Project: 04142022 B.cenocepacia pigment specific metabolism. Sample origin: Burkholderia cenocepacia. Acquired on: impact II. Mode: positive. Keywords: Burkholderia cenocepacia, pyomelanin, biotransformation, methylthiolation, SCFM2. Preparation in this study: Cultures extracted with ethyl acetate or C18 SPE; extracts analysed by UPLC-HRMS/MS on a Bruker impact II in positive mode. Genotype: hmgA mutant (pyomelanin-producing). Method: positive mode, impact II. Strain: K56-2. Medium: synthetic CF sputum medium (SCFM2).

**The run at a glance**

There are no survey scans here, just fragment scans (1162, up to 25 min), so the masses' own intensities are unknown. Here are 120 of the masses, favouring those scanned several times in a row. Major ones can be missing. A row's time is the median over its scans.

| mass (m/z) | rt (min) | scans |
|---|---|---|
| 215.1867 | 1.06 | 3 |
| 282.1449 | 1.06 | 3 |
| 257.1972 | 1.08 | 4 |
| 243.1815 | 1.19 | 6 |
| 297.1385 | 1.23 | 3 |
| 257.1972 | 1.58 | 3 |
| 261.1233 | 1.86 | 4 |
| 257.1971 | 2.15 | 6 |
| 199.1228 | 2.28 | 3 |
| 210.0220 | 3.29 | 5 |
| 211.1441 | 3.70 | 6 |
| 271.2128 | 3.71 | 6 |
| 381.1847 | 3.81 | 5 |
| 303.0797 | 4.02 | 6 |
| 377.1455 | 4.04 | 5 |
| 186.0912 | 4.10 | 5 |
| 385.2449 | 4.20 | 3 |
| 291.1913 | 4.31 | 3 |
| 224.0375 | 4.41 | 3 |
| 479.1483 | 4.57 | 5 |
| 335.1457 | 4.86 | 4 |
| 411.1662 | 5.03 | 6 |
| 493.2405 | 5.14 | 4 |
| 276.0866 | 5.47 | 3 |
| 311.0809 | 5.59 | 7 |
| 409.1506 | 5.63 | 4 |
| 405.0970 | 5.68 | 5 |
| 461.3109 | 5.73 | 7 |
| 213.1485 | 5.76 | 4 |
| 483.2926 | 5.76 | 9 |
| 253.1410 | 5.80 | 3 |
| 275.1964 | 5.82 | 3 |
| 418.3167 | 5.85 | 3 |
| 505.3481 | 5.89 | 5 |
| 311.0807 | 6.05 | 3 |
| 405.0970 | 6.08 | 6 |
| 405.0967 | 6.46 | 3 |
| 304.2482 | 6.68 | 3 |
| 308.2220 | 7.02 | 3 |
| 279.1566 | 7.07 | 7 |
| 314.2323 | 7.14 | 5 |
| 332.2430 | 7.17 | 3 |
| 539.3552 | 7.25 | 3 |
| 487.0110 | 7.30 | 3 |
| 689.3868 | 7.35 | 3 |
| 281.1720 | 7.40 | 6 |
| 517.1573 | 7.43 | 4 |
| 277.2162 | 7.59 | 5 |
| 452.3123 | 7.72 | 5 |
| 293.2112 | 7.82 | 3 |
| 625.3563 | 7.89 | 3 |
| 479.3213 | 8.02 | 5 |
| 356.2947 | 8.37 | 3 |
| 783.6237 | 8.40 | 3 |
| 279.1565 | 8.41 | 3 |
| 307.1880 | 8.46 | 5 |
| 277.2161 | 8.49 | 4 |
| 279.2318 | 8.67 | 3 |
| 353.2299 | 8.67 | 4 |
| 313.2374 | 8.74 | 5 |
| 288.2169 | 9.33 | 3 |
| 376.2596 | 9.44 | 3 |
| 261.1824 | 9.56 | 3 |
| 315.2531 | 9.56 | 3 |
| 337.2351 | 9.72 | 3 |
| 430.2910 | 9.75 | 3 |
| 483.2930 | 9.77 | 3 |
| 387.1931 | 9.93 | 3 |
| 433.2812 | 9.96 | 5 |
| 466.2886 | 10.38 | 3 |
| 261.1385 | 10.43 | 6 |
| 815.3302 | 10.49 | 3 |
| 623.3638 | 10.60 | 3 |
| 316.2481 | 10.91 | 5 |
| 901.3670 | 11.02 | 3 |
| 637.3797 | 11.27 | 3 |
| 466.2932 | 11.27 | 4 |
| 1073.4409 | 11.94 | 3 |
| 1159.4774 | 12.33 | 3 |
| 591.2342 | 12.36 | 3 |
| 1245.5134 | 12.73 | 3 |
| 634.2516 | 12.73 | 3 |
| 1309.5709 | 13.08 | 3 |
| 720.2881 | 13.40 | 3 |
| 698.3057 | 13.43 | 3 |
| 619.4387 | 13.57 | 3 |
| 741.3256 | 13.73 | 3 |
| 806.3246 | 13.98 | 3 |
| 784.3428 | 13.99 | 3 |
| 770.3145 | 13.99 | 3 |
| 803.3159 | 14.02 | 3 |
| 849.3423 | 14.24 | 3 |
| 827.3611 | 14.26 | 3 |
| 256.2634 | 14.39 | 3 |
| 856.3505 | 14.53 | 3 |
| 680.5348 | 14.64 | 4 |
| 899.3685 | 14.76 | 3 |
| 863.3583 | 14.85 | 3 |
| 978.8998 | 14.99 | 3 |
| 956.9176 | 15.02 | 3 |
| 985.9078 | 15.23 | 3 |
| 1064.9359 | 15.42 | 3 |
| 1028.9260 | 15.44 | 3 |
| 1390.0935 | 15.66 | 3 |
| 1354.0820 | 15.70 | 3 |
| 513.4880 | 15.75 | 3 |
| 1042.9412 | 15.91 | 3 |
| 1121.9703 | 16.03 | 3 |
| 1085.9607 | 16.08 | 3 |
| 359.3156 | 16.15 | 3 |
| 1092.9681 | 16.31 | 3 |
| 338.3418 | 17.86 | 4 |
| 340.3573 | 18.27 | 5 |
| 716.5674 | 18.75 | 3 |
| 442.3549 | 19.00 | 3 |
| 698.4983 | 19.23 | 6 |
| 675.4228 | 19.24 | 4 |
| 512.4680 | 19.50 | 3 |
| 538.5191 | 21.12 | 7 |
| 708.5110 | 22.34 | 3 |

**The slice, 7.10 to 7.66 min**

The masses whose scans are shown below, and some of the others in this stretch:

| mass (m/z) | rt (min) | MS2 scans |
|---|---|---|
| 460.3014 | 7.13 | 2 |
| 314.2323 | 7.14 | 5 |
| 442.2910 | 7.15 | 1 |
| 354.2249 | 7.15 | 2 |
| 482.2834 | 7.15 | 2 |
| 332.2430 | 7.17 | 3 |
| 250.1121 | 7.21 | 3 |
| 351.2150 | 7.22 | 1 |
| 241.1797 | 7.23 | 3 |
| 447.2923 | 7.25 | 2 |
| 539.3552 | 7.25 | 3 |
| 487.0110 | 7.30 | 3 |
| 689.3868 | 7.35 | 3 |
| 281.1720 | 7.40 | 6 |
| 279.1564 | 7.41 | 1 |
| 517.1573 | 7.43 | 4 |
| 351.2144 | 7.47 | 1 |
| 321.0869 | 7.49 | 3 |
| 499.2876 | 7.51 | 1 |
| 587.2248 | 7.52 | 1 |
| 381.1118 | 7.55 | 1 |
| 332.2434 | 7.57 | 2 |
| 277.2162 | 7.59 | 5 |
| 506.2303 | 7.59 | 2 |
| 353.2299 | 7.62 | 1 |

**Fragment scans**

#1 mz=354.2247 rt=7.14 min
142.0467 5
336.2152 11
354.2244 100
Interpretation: The ion is C17H33NNaO5+.

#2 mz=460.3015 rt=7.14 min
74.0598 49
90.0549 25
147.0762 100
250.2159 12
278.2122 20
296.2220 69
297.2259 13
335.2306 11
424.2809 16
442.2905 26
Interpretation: C22H42N3O7+; most likely C22H41N3O7 as [M+H]+. No structure assigned. (p = 0.94).
Peak assignments: 442.2905 C22H40N3O6+ loss of H2O; 424.2809 C22H38N3O5+ loss of 2 H2O; 296.2220 C17H30NO3+; 250.2159 C16H28NO+; 147.0762 C5H11N2O3+; 90.0549 C3H8NO2+; 74.0598 C3H8NO+
Possible structures for C22H41N3O7 [M+H]+ (probability): CCCCCCCCCCC(O)CC(=O)NC(C(=O)NCC(=O)NC(C)C(=O)O)C(C)O (in silico), p=0.21; none of these, p=0.79

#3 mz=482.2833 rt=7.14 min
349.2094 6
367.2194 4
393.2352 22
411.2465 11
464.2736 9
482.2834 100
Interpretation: Appears at about the same time as scan 2, and together they fit one molecule, C22H41N3O7, as [M+H]+ there and [M+Na]+ here. So this ion is probably C22H41N3NaO7+.
Peak assignments: 482.2834 precursor; 464.2736 C22H39N3NaO6+ loss of H2O; 411.2465 C19H36N2NaO6+ loss of C3H5NO; 393.2352 C19H34N2NaO5+ loss of C3H7NO2; 367.2194 C17H32N2NaO5+; 349.2094 C17H30N2NaO4+

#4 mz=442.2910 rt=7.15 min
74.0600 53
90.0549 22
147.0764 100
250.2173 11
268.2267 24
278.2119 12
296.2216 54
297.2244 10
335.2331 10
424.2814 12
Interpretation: Elutes with scan 2, and together they fit one molecule, C22H41N3O7, as [M+H]+ there and [M+H-H2O]+ here. The ion is then C22H40N3O6+.
Peak assignments: 424.2814 C22H38N3O5+ loss of H2O; 335.2331 C19H31N2O3+; 296.2216 C17H30NO3+; 278.2119 C17H28NO2+; 268.2267 C16H30NO2+; 250.2173 C16H28NO+; 147.0764 C5H11N2O3+; 90.0549 C3H8NO2+; 74.0600 C3H8NO+

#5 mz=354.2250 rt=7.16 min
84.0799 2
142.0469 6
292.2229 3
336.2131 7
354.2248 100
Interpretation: Best ion formula, uncertain: C17H33NNaO5+.

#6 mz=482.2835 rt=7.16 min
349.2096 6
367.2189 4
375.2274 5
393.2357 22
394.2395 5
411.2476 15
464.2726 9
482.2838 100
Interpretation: Elutes with scan 2, and the two masses fit one molecule, C22H41N3O7, as [M+H]+ there and [M+Na]+ here. That would make the ion C22H41N3NaO7+.
Peak assignments: 482.2838 precursor; 464.2726 C22H39N3NaO6+ loss of H2O; 411.2476 C21H35N2O6+; 393.2357 C19H34N2NaO5+ loss of C3H7NO2; 375.2274 C21H31N2O4+; 349.2096 C17H30N2NaO4+

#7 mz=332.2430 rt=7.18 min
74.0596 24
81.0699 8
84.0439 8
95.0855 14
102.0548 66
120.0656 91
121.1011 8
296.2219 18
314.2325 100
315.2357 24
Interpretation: Level 3: related to the [M+H]+ ion of 3-hydroxytetradecanoyl homoserine, CCCCCCCCCCCC(O)CC(=O)NC(CCO)C(=O)O, with -CH2 (-14.0157 Da). Ion C17H34NO5+, neutral C17H33NO5. Reads as one CH2 fewer (demethylated form or lower homolog). Treat the relationship as a lead only.
Peak assignments: 314.2325 C17H32NO4+ loss of H2O; 296.2219 C17H30NO3+ loss of 2 H2O; 121.1011 C9H13+; 120.0656 C4H10NO3+; 102.0548 C4H8NO2+; 95.0855 C7H11+; 84.0439 C4H6NO+; 81.0699 C6H9+; 74.0596 C3H8NO+

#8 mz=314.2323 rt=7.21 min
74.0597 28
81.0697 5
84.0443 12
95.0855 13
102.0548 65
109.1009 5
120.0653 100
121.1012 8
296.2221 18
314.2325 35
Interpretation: Elutes with scan 7, and together they fit one molecule, C17H33NO5, as [M+H]+ there and [M+H-H2O]+ here. So this ion is probably C17H32NO4+.
Peak assignments: 314.2325 precursor; 296.2221 C17H30NO3+ loss of H2O; 121.1012 C9H13+; 120.0653 C4H10NO3+; 109.1009 C8H13+; 102.0548 C4H8NO2+; 95.0855 C7H11+; 84.0443 C4H6NO+; 81.0697 C6H9+; 74.0597 C3H8NO+

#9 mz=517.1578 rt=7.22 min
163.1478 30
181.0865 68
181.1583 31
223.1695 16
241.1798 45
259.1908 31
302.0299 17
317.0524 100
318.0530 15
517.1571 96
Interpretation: Best ion formula, uncertain: C24H29N4O5S2+. A better scan would help confirm this. (p = 0.75).
Peak assignments: 517.1571 precursor; 317.0524 C14H13N4OS2+; 302.0299 C15H12NO2S2+; 223.1695 C14H23O2+; 181.1583 C12H21O+; 181.0865 C10H13O3+; 163.1478 C12H19+

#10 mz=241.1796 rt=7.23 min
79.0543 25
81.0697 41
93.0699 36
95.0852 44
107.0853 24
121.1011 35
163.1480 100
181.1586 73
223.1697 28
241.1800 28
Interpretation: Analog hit: FA 12:1;O | [M+H]+ | delta +26.0157 | +C2H2. So [M+H]+ of C14H24O3. The link is tentative.
Peak assignments: 241.1800 precursor; 223.1697 C14H23O2+ loss of H2O; 181.1586 C12H21O+ loss of C2H4O2; 163.1480 C12H19+ loss of C2H6O3; 121.1011 C9H13+; 107.0853 C8H11+; 95.0852 C7H11+; 93.0699 C7H9+; 81.0697 C6H9+; 79.0543 C6H7+

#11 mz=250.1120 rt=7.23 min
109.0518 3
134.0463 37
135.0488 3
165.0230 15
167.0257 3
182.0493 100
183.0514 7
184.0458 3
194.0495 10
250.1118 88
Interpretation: C11H16N5S+; most likely C11H15N5S as [M+H]+. No structure assigned. (p = 0.98).
Peak assignments: 250.1118 precursor; 194.0495 C7H8N5S+ loss of C4H8; 182.0493 C6H8N5S+ loss of C5H8; 165.0230 C6H5N4S+ loss of C5H11N; 134.0463 C5H4N5+
Possible structures for C11H15N5S [M+H]+ (probability): N-(3-methylbut-2-enyl)-2-methylsulfanyl-7H-purin-6-amine, CSc1nc(NCC=C(C)C)c2[nH]cnc2n1, p=0.34; none of these, p=0.66

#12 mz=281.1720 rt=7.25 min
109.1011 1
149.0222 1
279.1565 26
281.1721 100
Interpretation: Best ion formula, uncertain: C14H26NaO4+.

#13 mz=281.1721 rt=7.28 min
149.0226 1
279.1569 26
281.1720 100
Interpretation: Best ion formula, uncertain: C14H26NaO4+.

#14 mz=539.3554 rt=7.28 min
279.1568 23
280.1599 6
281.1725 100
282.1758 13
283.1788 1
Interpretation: The ion is C28H52NaO8+. (p = 1.00).
Peak assignments: 281.1725 C14H26NaO4+; 279.1568 C14H24NaO4+

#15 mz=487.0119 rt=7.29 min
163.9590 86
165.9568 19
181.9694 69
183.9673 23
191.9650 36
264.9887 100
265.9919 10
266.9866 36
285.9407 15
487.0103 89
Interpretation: Reads as inorganic or metal-containing ion. (p = 0.80)

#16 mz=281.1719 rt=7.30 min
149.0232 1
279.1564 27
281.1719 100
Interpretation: Best ion formula, uncertain: C14H26NaO4+.

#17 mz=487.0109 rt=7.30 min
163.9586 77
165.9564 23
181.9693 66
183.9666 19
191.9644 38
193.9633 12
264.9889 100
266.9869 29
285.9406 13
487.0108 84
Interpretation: Reads as inorganic or metal-containing ion. (p = 0.80)

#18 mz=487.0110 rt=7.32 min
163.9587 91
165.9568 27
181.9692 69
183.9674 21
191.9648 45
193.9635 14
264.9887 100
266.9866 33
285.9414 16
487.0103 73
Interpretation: Reads as inorganic or metal-containing ion. (p = 0.80)

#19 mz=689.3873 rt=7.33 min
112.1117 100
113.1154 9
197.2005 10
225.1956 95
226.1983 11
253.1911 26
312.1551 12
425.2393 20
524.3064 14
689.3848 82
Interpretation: C34H53N6O9+; most likely C34H52N6O9 as [M+H]+. No structure assigned. (p = 0.84).
Peak assignments: 689.3848 precursor; 524.3064 C25H42N5O7+; 425.2393 C20H33N4O6+; 312.1551 C14H22N3O5+; 253.1911 C14H25N2O2+; 225.1956 C13H25N2O+; 197.2005 C12H25N2+; 112.1117 C7H14N+

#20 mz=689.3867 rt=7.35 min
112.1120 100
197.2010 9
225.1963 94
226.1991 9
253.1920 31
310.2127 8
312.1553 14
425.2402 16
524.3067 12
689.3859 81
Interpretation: C34H53N6O9+; most likely C34H52N6O9 as [M+H]+. No structure assigned. (p = 0.84).
Peak assignments: 689.3859 precursor; 524.3067 C25H42N5O7+; 312.1553 C14H22N3O5+; 310.2127 C16H28N3O3+; 225.1963 C13H25N2O+; 197.2010 C12H25N2+; 112.1120 C7H14N+

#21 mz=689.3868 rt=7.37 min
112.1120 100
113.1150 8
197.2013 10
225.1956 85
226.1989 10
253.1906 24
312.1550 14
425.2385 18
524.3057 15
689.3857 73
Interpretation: C34H53N6O9+; most likely C34H52N6O9 as [M+H]+. No structure assigned. (p = 0.84).
Peak assignments: 689.3857 precursor; 425.2385 C20H33N4O6+; 312.1550 C14H22N3O5+; 253.1906 C14H25N2O2+; 225.1956 C13H25N2O+; 197.2013 C12H25N2+; 112.1120 C7H14N+

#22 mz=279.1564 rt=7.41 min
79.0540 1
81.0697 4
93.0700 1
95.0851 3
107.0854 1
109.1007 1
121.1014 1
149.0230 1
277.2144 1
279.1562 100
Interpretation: C14H24NaO4+; most likely C14H24O4 as [M+Na]+. No structure assigned. (p = 0.83).
Peak assignments: 279.1562 precursor; 121.1014 C9H13+; 109.1007 C8H13+; 107.0854 C8H11+; 95.0851 C7H11+; 93.0700 C7H9+; 81.0697 C6H9+; 79.0540 C6H7+

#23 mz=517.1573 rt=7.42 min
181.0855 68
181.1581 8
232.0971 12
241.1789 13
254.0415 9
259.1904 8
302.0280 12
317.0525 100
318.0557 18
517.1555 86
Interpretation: Best ion formula, uncertain: C24H29N4O5S2+. (p = 0.77).
Peak assignments: 517.1555 precursor; 317.0525 C14H13N4OS2+; 254.0415 C10H12N3OS2+; 232.0971 C13H14NO3+; 181.1581 C12H21O+; 181.0855 C10H13O3+

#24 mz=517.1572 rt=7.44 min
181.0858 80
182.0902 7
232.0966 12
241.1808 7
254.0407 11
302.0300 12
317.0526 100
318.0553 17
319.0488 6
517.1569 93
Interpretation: C24H29N4O5S2+; most likely C24H28N4O5S2 as [M+H]+. No structure assigned. (p = 0.70).
Peak assignments: 517.1569 precursor; 319.0488 C13H11N4O4S+; 317.0526 C14H13N4OS2+; 302.0300 C15H12NO2S2+; 254.0407 C10H12N3OS2+; 232.0966 C13H14NO3+; 181.0858 C10H13O3+

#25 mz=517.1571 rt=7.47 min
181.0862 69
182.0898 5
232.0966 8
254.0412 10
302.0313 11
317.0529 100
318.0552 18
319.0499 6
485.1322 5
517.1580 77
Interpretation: C24H29N4O5S2+; most likely C24H28N4O5S2 as [M+H]+. No structure assigned. (p = 0.70).
Peak assignments: 517.1580 precursor; 319.0499 C13H11N4O4S+; 317.0529 C14H13N4OS2+; 254.0412 C10H12N3OS2+; 232.0966 C13H14NO3+; 181.0862 C10H13O3+

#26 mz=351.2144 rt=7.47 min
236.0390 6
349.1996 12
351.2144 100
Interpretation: Best ion formula, uncertain: C18H32NaO5+. Another ion of the same compound would help confirm this.

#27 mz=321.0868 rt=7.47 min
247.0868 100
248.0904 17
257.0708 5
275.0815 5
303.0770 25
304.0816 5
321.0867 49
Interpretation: C18H13N2O4+; most likely C18H12N2O4 as [M+H]+. No structure assigned. (p = 0.73).
Peak assignments: 321.0867 precursor; 303.0770 C18H11N2O3+ loss of H2O; 275.0815 C17H11N2O2+ loss of CH2O2; 257.0708 C17H9N2O+ loss of CH2O2 + H2O; 247.0868 C16H11N2O+ loss of C2H2O3

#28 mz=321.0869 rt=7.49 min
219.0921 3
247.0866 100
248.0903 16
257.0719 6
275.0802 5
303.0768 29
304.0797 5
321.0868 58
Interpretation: C18H13N2O4+; most likely C18H12N2O4 as [M+H]+. No structure assigned. (p = 0.73).
Peak assignments: 321.0868 precursor; 303.0768 C18H11N2O3+ loss of H2O; 247.0866 C16H11N2O+ loss of C2H2O3

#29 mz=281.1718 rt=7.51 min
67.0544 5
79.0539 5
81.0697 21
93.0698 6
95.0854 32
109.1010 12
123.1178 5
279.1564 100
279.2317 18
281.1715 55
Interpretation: C14H26NaO4+; most likely C14H26O4 as [M+Na]+. No structure assigned.

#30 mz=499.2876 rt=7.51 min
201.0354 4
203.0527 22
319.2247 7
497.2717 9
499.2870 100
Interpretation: Best ion formula, uncertain: C24H44NaO9+. (p = 0.90).
Peak assignments: 499.2870 precursor; 319.2247 C18H32NaO3+; 203.0527 C6H12NaO6+

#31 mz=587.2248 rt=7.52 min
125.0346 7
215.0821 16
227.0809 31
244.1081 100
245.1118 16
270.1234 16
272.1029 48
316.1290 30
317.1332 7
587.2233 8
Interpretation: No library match. No formula scored well. Small ions: 125.0346 C5H5N2O2+.

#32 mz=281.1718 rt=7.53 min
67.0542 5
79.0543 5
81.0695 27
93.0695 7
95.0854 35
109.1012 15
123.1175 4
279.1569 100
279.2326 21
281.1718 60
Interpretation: C14H26NaO4+; most likely C14H26O4 as [M+Na]+. No structure assigned.

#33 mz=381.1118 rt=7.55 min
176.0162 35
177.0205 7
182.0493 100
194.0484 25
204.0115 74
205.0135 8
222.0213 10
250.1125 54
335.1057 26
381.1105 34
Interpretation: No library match. No formula scored well. Precursor loses CH2O2 to 335.1057.

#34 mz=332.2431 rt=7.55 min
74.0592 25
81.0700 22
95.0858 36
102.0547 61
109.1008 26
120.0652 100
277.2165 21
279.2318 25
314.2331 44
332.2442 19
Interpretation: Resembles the [M+H]+ spectrum of FA 13:1 amide of threonine (m/z 314.2326); the precursor differs by +H2O. That gives C17H34NO5+. Suggests water added: a hydrated form, or a less dehydrated ion of the same compound. Treat the relationship as a lead only.
Peak assignments: 332.2442 precursor; 314.2331 C17H32NO4+ loss of H2O; 120.0652 C4H10NO3+; 109.1008 C8H13+; 102.0547 C4H8NO2+; 95.0858 C7H11+; 81.0700 C6H9+

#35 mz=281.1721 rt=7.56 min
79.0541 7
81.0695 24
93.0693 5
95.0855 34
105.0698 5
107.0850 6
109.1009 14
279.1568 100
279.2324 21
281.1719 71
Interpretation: C14H26NaO4+; most likely C14H26O4 as [M+Na]+. No structure assigned.

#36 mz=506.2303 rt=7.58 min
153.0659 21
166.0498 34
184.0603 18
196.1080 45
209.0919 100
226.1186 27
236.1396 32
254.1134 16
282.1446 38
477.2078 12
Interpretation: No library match. No formula scored well. Small ions: 153.0659 C7H9N2O2+.

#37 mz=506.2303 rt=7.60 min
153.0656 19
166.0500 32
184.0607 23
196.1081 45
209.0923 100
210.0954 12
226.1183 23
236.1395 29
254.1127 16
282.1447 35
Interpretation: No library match. No formula scored well. Small ions: 153.0656 C7H9N2O2+.

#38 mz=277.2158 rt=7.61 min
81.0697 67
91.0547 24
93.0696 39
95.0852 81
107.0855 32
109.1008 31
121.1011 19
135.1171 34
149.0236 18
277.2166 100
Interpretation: The ion is C18H29O2+. (p = 1.00). Class: Fatty Acyls.
Peak assignments: 277.2166 precursor; 135.1171 C10H15+; 121.1011 C9H13+; 109.1008 C8H13+; 107.0855 C8H11+; 95.0852 C7H11+; 93.0696 C7H9+; 91.0547 C7H7+; 81.0697 C6H9+

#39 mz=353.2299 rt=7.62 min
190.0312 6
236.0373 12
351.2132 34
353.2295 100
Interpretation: Best ion formula, uncertain: C18H34NaO5+.

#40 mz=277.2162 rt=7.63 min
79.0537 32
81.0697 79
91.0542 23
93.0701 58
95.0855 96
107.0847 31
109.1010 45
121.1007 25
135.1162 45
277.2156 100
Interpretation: Probably FA 18:3;O, C18H30O3, as [M+H-H2O]+. (p = 0.71).
Peak assignments: 277.2156 precursor; 135.1162 C10H15+; 121.1007 C9H13+; 109.1010 C8H13+; 107.0847 C8H11+; 95.0855 C7H11+; 93.0701 C7H9+; 91.0542 C7H7+; 81.0697 C6H9+; 79.0537 C6H7+

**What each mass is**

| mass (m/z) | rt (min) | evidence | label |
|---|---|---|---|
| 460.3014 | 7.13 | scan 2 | probably C22H41N3O7 [M+H]+ |
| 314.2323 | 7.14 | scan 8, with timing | probably [M+H-H2O]+ of the molecule that gives 332.2430 (C17H33NO5) |
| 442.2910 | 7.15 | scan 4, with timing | probably [M+H-H2O]+ of the molecule that gives 460.3014 (C22H41N3O7) |
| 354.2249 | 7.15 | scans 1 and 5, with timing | probably [M+Na]+ of the molecule that gives 332.2430 (C17H33NO5) |
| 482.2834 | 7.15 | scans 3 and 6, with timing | probably [M+Na]+ of the molecule that gives 460.3014 (C22H41N3O7) |
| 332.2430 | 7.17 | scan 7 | probably C17H33NO5 [M+H]+ |
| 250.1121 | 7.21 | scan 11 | probably C11H15N5S [M+H]+ |
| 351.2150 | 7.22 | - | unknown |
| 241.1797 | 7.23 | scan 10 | probably C14H24O3 [M+H]+ |
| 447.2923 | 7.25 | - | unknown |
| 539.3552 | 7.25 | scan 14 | C28H52NaO8+ |
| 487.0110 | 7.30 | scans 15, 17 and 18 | probably an inorganic or metal-containing ion |
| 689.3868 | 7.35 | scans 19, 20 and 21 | probably C34H52N6O9 [M+H]+ |
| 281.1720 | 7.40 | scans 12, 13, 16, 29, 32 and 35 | probably C14H26O4 [M+Na]+ |
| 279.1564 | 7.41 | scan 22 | probably C14H24O4 [M+Na]+ |
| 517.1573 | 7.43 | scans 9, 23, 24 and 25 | probably C24H28N4O5S2 [M+H]+ |
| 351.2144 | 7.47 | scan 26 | tentatively C18H32NaO5+ |
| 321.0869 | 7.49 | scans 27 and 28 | probably C18H12N2O4 [M+H]+ |
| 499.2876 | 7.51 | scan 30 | tentatively C24H44NaO9+ |
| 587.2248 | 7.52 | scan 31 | unknown |
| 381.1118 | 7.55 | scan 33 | unknown |
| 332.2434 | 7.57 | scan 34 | C17H34NO5+ |
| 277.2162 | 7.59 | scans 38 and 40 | likely FA 18:3;O, C18H30O3 [M+H-H2O]+ |
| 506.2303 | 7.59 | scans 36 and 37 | unknown |
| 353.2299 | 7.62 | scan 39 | tentatively C18H34NaO5+ |

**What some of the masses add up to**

- At 7.13 min, 3 masses probably come from one molecule, C22H41N3O7: 460.3014 [M+H]+, 482.2834 [M+Na]+ and 442.2910 [M+H-H2O]+.
- At 7.17 min, 3 masses probably come from one molecule, C17H33NO5: 332.2430 [M+H]+, 354.2249 [M+Na]+ and 314.2323 [M+H-H2O]+.